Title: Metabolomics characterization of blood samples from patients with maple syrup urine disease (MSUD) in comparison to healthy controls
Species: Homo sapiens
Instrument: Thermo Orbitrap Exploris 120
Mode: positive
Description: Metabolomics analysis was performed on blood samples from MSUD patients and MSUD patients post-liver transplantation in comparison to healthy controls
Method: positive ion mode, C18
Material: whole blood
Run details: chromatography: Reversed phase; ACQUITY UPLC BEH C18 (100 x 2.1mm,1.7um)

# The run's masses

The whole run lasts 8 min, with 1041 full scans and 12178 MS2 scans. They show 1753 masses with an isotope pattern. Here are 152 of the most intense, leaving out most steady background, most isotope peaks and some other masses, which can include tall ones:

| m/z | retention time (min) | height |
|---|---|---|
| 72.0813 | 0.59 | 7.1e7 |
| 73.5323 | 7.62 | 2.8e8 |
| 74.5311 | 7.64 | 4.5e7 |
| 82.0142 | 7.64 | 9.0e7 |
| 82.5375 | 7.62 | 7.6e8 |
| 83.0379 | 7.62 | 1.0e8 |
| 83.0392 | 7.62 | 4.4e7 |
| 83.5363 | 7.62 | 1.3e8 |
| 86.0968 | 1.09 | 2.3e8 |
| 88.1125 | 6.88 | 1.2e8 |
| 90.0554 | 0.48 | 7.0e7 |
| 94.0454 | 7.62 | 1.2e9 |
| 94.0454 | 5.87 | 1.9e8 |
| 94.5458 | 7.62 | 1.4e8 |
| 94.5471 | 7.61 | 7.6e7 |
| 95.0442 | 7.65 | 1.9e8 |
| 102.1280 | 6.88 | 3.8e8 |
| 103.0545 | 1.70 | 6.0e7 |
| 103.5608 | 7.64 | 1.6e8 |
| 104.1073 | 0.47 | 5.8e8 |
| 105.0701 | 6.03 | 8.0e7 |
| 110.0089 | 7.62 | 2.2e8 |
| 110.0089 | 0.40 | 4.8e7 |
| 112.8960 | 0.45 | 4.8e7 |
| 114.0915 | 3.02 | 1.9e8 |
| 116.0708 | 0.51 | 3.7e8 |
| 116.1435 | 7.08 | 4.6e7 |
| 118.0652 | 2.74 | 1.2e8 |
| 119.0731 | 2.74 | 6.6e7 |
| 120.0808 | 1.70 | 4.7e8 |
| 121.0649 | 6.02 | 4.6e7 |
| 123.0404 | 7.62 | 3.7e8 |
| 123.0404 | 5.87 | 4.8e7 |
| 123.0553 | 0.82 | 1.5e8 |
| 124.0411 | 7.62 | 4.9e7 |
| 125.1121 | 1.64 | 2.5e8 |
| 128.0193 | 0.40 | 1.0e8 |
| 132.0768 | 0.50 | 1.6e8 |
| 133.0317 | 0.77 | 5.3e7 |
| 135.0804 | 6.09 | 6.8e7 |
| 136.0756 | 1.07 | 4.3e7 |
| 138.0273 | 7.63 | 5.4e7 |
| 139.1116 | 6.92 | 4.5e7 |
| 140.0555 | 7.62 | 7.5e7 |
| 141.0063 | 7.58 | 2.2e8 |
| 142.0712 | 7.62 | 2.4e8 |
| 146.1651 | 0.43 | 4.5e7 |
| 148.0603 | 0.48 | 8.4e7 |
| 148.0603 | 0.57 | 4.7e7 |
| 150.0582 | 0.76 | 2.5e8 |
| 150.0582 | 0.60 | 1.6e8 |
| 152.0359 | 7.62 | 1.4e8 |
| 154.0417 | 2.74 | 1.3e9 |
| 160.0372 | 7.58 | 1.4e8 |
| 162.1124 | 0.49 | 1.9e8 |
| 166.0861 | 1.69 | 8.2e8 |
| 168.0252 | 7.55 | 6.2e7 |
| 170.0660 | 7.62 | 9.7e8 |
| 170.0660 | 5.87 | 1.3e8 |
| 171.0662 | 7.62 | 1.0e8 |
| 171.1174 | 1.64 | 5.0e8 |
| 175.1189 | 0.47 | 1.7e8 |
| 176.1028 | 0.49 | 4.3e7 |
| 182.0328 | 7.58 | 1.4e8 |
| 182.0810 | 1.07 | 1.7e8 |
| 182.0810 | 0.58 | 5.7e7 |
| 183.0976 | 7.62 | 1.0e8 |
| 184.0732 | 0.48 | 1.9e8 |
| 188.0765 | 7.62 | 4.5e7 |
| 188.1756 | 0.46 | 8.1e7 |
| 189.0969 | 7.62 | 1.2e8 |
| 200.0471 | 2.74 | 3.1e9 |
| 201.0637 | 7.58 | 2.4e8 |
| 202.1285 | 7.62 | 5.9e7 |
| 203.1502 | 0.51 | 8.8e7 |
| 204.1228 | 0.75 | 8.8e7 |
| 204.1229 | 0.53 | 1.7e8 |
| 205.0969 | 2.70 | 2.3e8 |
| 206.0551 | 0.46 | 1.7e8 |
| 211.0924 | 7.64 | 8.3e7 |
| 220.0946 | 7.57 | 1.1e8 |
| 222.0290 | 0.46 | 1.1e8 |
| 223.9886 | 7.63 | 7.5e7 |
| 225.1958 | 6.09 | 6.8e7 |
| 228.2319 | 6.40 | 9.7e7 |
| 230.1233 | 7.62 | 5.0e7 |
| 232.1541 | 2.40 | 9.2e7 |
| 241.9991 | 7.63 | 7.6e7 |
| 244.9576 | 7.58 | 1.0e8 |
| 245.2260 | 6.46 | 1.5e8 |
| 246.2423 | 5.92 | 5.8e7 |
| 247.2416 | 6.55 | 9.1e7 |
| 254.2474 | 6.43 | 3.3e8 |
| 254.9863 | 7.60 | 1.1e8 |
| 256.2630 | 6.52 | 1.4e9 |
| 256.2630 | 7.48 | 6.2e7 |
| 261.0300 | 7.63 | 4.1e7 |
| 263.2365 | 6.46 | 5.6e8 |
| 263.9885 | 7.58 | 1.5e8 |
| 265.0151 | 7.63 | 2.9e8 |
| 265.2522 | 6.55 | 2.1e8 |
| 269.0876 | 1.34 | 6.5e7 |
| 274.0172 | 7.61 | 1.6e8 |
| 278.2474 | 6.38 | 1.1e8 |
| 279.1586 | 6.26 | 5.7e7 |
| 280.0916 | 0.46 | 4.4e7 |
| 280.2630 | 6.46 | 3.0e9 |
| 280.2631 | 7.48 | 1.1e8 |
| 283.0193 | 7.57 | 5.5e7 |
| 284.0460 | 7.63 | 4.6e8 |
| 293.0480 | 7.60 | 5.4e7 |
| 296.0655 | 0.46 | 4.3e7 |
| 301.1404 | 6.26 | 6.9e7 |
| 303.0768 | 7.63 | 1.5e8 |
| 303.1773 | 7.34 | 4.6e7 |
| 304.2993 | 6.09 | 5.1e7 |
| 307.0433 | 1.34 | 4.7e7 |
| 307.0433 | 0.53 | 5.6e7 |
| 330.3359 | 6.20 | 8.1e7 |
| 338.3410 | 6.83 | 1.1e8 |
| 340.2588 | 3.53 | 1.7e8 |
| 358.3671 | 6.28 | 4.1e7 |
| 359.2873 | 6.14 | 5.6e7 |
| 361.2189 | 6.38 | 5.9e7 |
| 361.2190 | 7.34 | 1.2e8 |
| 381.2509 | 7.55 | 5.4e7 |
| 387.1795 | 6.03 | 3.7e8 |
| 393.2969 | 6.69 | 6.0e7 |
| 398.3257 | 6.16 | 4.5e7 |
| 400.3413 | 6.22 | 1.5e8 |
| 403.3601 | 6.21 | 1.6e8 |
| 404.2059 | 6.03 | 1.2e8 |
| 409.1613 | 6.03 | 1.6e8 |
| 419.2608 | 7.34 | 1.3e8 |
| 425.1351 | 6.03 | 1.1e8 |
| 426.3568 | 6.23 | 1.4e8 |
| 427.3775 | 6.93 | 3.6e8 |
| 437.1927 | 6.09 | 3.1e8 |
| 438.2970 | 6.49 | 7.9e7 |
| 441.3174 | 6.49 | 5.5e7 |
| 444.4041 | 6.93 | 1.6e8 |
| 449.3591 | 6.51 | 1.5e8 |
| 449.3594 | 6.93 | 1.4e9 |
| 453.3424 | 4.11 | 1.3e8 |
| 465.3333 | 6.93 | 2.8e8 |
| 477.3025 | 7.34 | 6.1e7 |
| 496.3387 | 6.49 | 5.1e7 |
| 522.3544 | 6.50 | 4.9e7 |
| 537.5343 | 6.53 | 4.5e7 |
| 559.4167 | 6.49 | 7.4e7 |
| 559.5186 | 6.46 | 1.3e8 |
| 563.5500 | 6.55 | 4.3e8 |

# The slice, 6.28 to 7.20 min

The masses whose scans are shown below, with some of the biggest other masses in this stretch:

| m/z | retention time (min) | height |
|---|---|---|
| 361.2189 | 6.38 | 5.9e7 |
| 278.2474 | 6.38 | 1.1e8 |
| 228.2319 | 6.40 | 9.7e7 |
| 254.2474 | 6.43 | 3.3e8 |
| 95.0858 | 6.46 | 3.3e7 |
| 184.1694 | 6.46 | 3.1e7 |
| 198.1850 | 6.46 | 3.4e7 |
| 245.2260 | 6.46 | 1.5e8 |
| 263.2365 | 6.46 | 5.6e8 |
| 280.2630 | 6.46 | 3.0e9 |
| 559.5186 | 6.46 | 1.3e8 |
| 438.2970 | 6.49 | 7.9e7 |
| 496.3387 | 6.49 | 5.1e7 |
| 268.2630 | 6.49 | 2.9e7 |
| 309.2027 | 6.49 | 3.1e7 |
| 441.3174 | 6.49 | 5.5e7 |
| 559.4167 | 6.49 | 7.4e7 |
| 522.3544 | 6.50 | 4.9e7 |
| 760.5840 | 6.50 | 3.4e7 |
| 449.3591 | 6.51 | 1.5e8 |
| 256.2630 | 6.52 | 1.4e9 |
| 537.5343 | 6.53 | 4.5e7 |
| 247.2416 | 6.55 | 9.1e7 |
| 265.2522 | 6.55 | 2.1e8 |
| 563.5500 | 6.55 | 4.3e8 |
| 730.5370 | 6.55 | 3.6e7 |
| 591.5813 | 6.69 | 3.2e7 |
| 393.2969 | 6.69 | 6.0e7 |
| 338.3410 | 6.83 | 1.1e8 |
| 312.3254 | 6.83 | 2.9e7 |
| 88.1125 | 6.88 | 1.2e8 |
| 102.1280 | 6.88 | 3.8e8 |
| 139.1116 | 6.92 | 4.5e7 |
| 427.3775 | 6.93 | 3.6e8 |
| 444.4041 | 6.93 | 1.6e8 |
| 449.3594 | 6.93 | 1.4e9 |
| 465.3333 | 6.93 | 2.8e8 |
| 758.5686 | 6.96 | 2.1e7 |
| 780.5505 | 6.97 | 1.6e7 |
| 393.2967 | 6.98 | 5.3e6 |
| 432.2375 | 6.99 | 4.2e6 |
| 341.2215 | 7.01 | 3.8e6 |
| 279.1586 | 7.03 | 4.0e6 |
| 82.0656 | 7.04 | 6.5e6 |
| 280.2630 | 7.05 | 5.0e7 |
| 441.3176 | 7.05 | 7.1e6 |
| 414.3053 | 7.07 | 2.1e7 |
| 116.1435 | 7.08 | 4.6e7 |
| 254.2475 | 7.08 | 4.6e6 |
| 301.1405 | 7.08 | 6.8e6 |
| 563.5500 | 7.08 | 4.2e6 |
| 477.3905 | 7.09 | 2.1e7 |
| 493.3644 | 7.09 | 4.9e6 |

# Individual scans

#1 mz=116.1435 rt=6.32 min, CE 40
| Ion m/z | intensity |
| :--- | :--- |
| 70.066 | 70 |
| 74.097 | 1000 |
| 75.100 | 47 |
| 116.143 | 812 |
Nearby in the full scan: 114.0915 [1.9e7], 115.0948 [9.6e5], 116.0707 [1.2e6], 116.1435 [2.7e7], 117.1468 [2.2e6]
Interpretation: Ion C7H18N+, likely [M+H]+ of C7H17N; structure open. Estimated probability 0.89. Likely class: Organonitrogen compounds.
Candidates for C7H17N [M+H]+, with the chance of each:
  Butylisopropylamine, CCCCNC(C)C (0.17)
  methanidyl(dipropyl)azanium, [CH2-][NH+](CCC)CCC (0.03)
  not listed (0.80)
Peak assignments:
  74.097 C4H12N+
  116.143 C7H18N+ precursor

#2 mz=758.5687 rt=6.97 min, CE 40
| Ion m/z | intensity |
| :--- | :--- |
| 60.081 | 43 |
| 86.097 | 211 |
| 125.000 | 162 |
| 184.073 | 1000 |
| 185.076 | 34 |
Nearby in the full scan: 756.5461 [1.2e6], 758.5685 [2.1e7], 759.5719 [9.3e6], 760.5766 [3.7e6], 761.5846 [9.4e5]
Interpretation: Lipid: PC 34:2 (C42H80NO8P, [M+H]+). Only the total of carbons and double bonds is known.
Peak assignments:
  60.081 C3H10N+
  86.097 C5H12N+
  125.000 C2H6O4P+
  184.073 C5H15NO4P+

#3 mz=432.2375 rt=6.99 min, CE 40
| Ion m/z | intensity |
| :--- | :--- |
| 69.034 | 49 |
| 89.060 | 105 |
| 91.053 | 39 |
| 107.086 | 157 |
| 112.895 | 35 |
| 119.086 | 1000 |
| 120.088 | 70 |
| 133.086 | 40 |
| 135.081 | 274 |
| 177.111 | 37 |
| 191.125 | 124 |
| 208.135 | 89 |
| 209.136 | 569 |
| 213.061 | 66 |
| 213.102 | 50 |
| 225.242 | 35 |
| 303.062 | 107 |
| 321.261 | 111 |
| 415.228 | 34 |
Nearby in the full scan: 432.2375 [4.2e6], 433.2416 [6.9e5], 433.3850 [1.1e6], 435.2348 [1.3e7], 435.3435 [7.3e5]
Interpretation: Best ion formula, uncertain: C24H34NO6+. Estimated probability 0.81.
Peak assignments:
  69.034 C4H5O+
  107.086 C8H11+
  119.086 C9H11+
  135.081 C9H11O+

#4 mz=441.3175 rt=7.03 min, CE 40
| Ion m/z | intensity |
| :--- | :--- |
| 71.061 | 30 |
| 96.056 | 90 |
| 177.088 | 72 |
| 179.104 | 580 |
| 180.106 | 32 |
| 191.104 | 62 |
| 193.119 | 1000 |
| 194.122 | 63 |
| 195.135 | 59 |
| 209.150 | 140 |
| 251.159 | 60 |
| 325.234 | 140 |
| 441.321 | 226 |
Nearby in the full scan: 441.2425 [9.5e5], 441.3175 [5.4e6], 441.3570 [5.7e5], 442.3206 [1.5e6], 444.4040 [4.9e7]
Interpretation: Small ions: 96.056 C4H6N3+. Ranked ion formulas (unconfirmed): C21H41N6O4+ 0.10.

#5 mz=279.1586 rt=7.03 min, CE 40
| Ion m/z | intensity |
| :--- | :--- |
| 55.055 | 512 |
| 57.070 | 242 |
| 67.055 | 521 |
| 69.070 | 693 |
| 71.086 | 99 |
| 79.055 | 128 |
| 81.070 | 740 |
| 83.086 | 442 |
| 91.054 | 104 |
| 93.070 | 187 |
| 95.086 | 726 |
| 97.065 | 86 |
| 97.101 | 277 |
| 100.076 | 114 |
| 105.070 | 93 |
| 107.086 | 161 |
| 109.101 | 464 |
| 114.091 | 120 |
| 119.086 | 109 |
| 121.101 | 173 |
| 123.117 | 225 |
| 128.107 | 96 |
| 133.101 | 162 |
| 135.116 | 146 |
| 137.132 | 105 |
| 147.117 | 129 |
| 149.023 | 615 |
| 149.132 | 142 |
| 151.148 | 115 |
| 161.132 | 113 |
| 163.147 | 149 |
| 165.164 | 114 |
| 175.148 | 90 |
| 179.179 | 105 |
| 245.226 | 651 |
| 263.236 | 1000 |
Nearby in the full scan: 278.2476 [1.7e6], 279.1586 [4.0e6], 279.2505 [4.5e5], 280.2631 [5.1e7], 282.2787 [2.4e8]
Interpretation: Ion C16H23O4+, likely [M+H]+ of C16H22O4; structure open. Estimated probability 0.98. Likely class: Benzene and substituted derivatives.
Peak assignments:
  55.055 C4H7+
  57.070 C4H9+
  67.055 C5H7+
  69.070 C5H9+
  71.086 C5H11+
  79.055 C6H7+
  81.070 C6H9+
  83.086 C6H11+
  91.054 C7H7+
  93.070 C7H9+
  95.086 C7H11+
  97.065 C6H9O+
  97.101 C7H13+
  105.070 C8H9+
  107.086 C8H11+
  109.101 C8H13+
  119.086 C9H11+
  121.101 C9H13+
  123.117 C9H15+
  133.101 C10H13+
  135.116 C10H15+
  137.132 C10H17+
  147.117 C11H15+
  149.023 C8H5O3+
  149.132 C11H17+
  151.148 C11H19+
  161.132 C12H17+
  163.147 C12H19+
  165.164 C12H21+
  175.148 C13H19+
  179.179 C13H23+

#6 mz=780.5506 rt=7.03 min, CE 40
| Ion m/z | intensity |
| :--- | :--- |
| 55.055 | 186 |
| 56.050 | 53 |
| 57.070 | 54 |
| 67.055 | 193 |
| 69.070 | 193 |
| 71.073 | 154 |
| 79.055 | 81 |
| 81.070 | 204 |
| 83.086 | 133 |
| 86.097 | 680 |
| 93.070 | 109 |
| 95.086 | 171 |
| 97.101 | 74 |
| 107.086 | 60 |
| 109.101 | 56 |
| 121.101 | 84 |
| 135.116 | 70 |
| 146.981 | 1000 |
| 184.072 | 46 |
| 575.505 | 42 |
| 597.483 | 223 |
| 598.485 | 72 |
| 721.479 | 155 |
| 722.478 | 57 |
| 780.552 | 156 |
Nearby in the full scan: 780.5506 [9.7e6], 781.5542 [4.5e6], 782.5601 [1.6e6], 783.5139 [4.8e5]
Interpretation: Elutes with scan 2, and the two masses fit one molecule, C42H80NO8P, as [M+H]+ there and [M+Na]+ here. That would make the ion C42H80NNaO8P+.
Peak assignments:
  55.055 C4H7+
  56.050 C3H6N+
  57.070 C4H9+
  67.055 C5H7+
  69.070 C5H9+
  79.055 C6H7+
  81.070 C6H9+
  83.086 C6H11+
  86.097 C5H12N+
  93.070 C7H9+
  95.086 C7H11+
  97.101 C7H13+
  107.086 C8H11+
  109.101 C8H13+
  121.101 C9H13+
  146.981 C2H5NaO4P+
  575.505 C37H67O4+
  721.479 C39H71NaO8P+
  780.552 C42H80NNaO8P+ precursor

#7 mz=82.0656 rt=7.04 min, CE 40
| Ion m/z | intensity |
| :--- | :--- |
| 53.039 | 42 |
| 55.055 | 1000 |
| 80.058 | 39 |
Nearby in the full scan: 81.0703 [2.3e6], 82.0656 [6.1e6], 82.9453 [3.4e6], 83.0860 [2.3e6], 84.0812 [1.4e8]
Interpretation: Best ion formula, uncertain: C5H8N+. Estimated probability 0.64.
Peak assignments:
  53.039 C4H5+
  55.055 C4H7+

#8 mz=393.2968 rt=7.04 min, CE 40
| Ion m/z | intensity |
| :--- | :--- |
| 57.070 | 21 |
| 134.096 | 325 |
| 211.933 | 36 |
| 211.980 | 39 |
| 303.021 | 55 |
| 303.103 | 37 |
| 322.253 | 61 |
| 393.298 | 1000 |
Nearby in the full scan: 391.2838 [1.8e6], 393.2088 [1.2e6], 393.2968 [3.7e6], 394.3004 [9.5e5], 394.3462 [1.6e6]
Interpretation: Small ions: 134.096 C9H12N+, 57.070 C4H9+.

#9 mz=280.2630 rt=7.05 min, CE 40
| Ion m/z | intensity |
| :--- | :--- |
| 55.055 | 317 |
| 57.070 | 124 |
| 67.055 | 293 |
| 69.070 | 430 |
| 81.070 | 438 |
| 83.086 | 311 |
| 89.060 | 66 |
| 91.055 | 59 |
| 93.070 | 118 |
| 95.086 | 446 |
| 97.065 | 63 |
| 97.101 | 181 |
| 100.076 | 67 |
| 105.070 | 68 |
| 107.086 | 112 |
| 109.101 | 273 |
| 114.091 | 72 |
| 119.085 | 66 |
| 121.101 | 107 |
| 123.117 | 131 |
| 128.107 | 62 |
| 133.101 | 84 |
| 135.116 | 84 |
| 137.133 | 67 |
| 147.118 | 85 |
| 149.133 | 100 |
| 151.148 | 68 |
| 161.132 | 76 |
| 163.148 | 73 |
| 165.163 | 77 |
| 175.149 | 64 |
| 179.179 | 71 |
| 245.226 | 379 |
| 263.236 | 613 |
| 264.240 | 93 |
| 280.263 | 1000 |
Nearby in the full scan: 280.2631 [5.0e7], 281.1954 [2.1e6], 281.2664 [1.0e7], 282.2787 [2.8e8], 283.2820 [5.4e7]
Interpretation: Tentatively the lipid FA 18:2 amide (C18H33NO, [M+H]+). Estimated probability 0.66.
Peak assignments:
  55.055 C4H7+
  57.070 C4H9+
  67.055 C5H7+
  69.070 C5H9+
  81.070 C6H9+
  83.086 C6H11+
  91.055 C7H7+
  93.070 C7H9+
  95.086 C7H11+
  97.065 C6H9O+
  97.101 C7H13+
  100.076 C5H10NO+
  105.070 C8H9+
  107.086 C8H11+
  109.101 C8H13+
  114.091 C6H12NO+
  119.085 C9H11+
  121.101 C9H13+
  123.117 C9H15+
  128.107 C7H14NO+
  133.101 C10H13+
  135.116 C10H15+
  137.133 C10H17+
  149.133 C11H17+
  151.148 C11H19+
  163.148 C12H19+
  165.163 C12H21+
  245.226 C18H29+
  263.236 C18H31O+
  280.263 C18H34NO+ precursor

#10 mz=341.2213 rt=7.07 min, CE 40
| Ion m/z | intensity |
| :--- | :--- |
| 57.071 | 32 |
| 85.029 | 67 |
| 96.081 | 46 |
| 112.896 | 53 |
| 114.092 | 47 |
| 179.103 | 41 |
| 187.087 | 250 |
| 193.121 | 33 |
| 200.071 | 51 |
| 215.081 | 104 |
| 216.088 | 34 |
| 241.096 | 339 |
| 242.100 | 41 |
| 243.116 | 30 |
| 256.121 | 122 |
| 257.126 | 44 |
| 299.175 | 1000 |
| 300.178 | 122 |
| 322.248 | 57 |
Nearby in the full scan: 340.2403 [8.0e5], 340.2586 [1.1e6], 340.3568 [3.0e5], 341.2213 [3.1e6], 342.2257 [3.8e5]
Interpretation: Losses from the precursor: C3H6 to 299.175. Ranked ion formulas (unconfirmed): C21H29N2O2+ 0.62. Under C21H29N2O2+: fragments: 299.175 C18H23N2O2+, 241.096 C14H13N2O2+, 215.081 C12H11N2O2+, 200.071 C12H10NO2+, 187.087 C11H11N2O+, 114.092 C6H12NO+, 96.081 C6H10N+, 85.029 C4H5O2+.

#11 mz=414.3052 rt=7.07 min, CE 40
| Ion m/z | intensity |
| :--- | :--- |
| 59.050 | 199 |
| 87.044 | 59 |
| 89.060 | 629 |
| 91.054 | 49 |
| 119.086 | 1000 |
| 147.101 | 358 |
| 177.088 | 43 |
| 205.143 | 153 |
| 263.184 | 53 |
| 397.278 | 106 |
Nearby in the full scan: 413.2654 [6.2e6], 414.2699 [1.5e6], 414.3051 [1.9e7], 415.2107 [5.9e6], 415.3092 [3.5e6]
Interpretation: Ion C19H44NO8+, likely [M+NH4]+ of C19H40O8; structure open. Estimated probability 0.77.
Peak assignments:
  59.050 C3H7O+
  87.044 C4H7O2+
  89.060 C4H9O2+
  91.054 C7H7+
  119.086 C9H11+
  147.101 C7H15O3+
  205.143 C10H21O4+

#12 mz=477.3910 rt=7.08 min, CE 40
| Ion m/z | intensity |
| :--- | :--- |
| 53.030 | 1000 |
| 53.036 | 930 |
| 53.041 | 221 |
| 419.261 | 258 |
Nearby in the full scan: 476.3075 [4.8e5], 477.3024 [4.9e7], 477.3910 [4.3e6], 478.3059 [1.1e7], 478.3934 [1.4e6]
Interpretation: Composition C28H54NaO4+; not identified further. Another ion of the same compound would help confirm this. The spectrum may be mixed.

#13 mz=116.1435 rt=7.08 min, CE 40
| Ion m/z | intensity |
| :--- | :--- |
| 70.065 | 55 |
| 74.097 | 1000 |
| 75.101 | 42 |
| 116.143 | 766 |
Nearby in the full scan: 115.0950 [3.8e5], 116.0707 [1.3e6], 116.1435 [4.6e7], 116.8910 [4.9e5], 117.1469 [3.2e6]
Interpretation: Ion C7H18N+, likely [M+H]+ of C7H17N; structure open. Estimated probability 0.89. Likely class: Organonitrogen compounds.
Candidates for C7H17N [M+H]+, with the chance of each:
  Butylisopropylamine, CCCCNC(C)C (0.17)
  methanidyl(dipropyl)azanium, [CH2-][NH+](CCC)CCC (0.03)
  not listed (0.80)
Peak assignments:
  74.097 C4H12N+
  116.143 C7H18N+ precursor

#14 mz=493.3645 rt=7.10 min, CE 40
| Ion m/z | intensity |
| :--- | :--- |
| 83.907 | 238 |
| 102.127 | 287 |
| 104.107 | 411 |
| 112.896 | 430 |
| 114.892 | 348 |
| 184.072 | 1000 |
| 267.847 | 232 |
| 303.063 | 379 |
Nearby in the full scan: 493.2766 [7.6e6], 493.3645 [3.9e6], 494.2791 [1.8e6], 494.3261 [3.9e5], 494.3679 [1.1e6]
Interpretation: Small ions: 104.107 C5H14NO+, 102.127 C6H16N+. The spectrum may be mixed.

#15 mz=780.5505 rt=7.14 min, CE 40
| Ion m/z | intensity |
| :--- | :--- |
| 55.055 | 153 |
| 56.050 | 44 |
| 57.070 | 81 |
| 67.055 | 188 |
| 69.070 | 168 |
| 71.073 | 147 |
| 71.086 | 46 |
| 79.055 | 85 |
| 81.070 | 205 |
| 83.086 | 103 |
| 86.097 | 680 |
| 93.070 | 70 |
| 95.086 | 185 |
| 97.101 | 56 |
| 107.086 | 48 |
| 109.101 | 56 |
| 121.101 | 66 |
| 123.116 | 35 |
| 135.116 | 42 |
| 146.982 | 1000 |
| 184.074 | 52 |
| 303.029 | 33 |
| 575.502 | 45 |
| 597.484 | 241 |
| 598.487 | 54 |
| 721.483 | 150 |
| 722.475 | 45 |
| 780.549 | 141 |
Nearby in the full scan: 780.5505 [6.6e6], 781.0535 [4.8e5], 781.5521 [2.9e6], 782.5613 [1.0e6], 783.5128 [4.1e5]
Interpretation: Appears at about the same time as scan 2, and the two masses fit one molecule, C42H80NO8P, as [M+H]+ there and [M+Na]+ here. The ion is then C42H80NNaO8P+.
Peak assignments:
  55.055 C4H7+
  56.050 C3H6N+
  57.070 C4H9+
  67.055 C5H7+
  69.070 C5H9+
  71.086 C5H11+
  79.055 C6H7+
  81.070 C6H9+
  83.086 C6H11+
  86.097 C5H12N+
  93.070 C7H9+
  95.086 C7H11+
  97.101 C7H13+
  107.086 C8H11+
  109.101 C8H13+
  121.101 C9H13+
  135.116 C10H15+
  146.982 C2H5NaO4P+
  722.475 C38H70NNaO8P+
  780.549 C42H80NNaO8P+ precursor

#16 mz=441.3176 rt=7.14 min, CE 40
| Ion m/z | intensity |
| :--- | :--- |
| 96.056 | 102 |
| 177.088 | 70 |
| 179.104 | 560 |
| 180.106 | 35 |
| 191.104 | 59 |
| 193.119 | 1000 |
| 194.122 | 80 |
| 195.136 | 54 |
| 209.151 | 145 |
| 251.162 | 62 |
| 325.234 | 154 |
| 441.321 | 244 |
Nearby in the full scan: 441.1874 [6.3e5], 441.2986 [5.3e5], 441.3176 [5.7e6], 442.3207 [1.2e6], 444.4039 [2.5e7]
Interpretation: Small ions: 96.056 C4H6N3+. Ranked ion formulas (unconfirmed): C21H41N6O4+ 0.29.

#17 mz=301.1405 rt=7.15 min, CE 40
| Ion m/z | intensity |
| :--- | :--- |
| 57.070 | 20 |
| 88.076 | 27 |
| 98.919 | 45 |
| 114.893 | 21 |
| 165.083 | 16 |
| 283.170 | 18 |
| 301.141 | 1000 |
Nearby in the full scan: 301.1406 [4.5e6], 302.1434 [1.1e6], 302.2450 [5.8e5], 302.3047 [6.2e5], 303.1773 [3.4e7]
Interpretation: Composition C16H22NaO4+; not identified further. Another ion of the same compound would help confirm this.

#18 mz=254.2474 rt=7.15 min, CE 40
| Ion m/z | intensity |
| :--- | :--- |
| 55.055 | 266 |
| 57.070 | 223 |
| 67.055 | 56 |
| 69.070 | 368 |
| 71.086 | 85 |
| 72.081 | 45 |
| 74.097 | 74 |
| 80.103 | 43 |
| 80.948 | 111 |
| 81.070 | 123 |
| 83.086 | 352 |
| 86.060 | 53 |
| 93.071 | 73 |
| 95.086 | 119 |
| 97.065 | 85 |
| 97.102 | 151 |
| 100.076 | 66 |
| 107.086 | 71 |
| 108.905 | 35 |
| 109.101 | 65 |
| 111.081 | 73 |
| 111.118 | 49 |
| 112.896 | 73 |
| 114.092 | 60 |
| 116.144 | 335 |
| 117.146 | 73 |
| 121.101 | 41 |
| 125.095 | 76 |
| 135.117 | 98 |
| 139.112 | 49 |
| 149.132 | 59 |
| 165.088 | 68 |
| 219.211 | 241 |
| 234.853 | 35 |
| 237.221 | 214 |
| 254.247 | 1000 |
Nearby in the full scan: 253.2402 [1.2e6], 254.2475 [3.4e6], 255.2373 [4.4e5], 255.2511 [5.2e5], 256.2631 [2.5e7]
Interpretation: Ion C16H32NO+, likely [M+H]+ of C16H31NO; structure open. Estimated probability 0.72. Likely class: Fatty Acyls.
Peak assignments:
  55.055 C4H7+
  57.070 C4H9+
  67.055 C5H7+
  69.070 C5H9+
  71.086 C5H11+
  72.081 C4H10N+
  74.097 C4H12N+
  81.070 C6H9+
  83.086 C6H11+
  86.060 C4H8NO+
  93.071 C7H9+
  95.086 C7H11+
  97.065 C6H9O+
  97.102 C7H13+
  100.076 C5H10NO+
  107.086 C8H11+
  109.101 C8H13+
  111.081 C7H11O+
  111.118 C8H15+
  114.092 C6H12NO+
  116.144 C7H18N+
  121.101 C9H13+
  135.117 C10H15+
  139.112 C9H15O+
  219.211 C16H27+
  237.221 C16H29O+
  254.247 C16H32NO+ precursor

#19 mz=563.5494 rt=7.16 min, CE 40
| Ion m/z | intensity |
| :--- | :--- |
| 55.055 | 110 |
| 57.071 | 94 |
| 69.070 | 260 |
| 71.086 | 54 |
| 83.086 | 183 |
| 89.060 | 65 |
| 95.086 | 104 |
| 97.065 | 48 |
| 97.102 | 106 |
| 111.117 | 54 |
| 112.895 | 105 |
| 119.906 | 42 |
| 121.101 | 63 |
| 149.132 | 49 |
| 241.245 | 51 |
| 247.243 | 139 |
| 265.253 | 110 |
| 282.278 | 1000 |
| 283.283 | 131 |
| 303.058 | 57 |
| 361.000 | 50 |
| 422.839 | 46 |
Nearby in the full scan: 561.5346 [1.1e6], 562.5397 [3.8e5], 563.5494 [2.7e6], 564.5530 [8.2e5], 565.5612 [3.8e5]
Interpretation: Composition C36H71N2O2+; not identified further.

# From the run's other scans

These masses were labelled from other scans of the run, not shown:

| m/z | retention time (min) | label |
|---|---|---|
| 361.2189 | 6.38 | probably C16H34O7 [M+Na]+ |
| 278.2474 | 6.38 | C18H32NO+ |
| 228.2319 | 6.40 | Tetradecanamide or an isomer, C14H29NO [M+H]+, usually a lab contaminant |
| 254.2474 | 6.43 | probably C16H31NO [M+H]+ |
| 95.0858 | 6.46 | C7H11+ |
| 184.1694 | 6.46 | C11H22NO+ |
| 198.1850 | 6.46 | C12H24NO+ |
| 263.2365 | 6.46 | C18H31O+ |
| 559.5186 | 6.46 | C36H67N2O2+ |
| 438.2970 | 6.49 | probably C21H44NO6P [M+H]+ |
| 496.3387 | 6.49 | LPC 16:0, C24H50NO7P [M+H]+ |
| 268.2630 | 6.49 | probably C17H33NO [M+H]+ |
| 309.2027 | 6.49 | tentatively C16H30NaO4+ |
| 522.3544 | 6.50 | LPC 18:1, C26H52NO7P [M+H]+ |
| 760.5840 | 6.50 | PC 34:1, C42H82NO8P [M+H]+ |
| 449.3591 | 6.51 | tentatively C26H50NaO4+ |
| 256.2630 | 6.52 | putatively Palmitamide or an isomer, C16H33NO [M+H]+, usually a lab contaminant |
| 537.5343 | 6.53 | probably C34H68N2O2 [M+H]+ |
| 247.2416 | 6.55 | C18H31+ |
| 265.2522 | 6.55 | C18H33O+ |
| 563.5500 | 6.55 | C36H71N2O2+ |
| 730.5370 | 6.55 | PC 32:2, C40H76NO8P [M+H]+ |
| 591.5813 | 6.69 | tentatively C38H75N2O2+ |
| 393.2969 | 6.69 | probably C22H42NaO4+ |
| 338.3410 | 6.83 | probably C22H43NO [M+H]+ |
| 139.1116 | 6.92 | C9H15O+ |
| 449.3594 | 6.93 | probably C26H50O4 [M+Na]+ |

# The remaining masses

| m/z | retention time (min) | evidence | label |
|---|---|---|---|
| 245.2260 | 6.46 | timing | probably [M+H-H2O]+ of the molecule that gives 263.2365 (C18H30O) |
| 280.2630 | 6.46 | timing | probably [M+NH4]+ of the molecule that gives 263.2365 (C18H30O) |
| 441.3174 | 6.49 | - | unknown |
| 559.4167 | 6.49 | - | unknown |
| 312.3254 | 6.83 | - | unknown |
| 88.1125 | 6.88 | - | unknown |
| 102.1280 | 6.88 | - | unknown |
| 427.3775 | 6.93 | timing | probably [M+H]+ of the molecule that gives 449.3594 (C26H50O4) |
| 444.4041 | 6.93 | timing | probably [M+NH4]+ of the molecule that gives 449.3594 (C26H50O4) |
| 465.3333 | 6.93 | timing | probably [M+K]+ of the molecule that gives 449.3594 (C26H50O4) |
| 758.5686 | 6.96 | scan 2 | PC 34:2, C42H80NO8P [M+H]+ |
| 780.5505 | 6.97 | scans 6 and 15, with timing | probably [M+Na]+ of the molecule that gives 758.5686 (PC 34:2) |
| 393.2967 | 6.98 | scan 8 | unknown |
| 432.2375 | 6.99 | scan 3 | tentatively C24H34NO6+ |
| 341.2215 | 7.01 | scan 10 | unknown |
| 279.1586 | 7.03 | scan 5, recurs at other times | probably C16H22O4 [M+H]+ (perhaps background, or a peak's tail) |
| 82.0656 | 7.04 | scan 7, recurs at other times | tentatively C5H8N+ (perhaps background, or a peak's tail) |
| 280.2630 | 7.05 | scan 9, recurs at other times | tentatively FA 18:2 amide, C18H33NO [M+H]+ (perhaps background, or a peak's tail) |
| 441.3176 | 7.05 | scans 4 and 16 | unknown |
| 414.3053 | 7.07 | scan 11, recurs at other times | probably C19H40O8 [M+NH4]+ (perhaps background, or a peak's tail) |
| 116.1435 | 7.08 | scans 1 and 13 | probably C7H17N [M+H]+ |
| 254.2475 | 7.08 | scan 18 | probably C16H31NO [M+H]+ |
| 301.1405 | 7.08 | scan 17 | probably C16H22NaO4+ |
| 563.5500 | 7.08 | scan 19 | probably C36H71N2O2+ |
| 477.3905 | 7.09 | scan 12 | probably C28H54NaO4+ (the spectrum may be mixed) |
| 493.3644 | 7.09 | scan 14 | unknown |

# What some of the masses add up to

- At 6.46 min, 3 masses probably come from one molecule, C18H30O: 263.2365 [M+H]+, 280.2630 [M+NH4]+ and 245.2260 [M+H-H2O]+.
- At 6.93 min, 4 masses probably come from one molecule, C26H50O4: 449.3594 [M+Na]+, 427.3775 [M+H]+, 444.4041 [M+NH4]+ and 465.3333 [M+K]+.
- At 6.96 min, 2 masses probably come from one molecule, PC 34:2 (C42H80NO8P): 758.5686 [M+H]+ and 780.5505 [M+Na]+.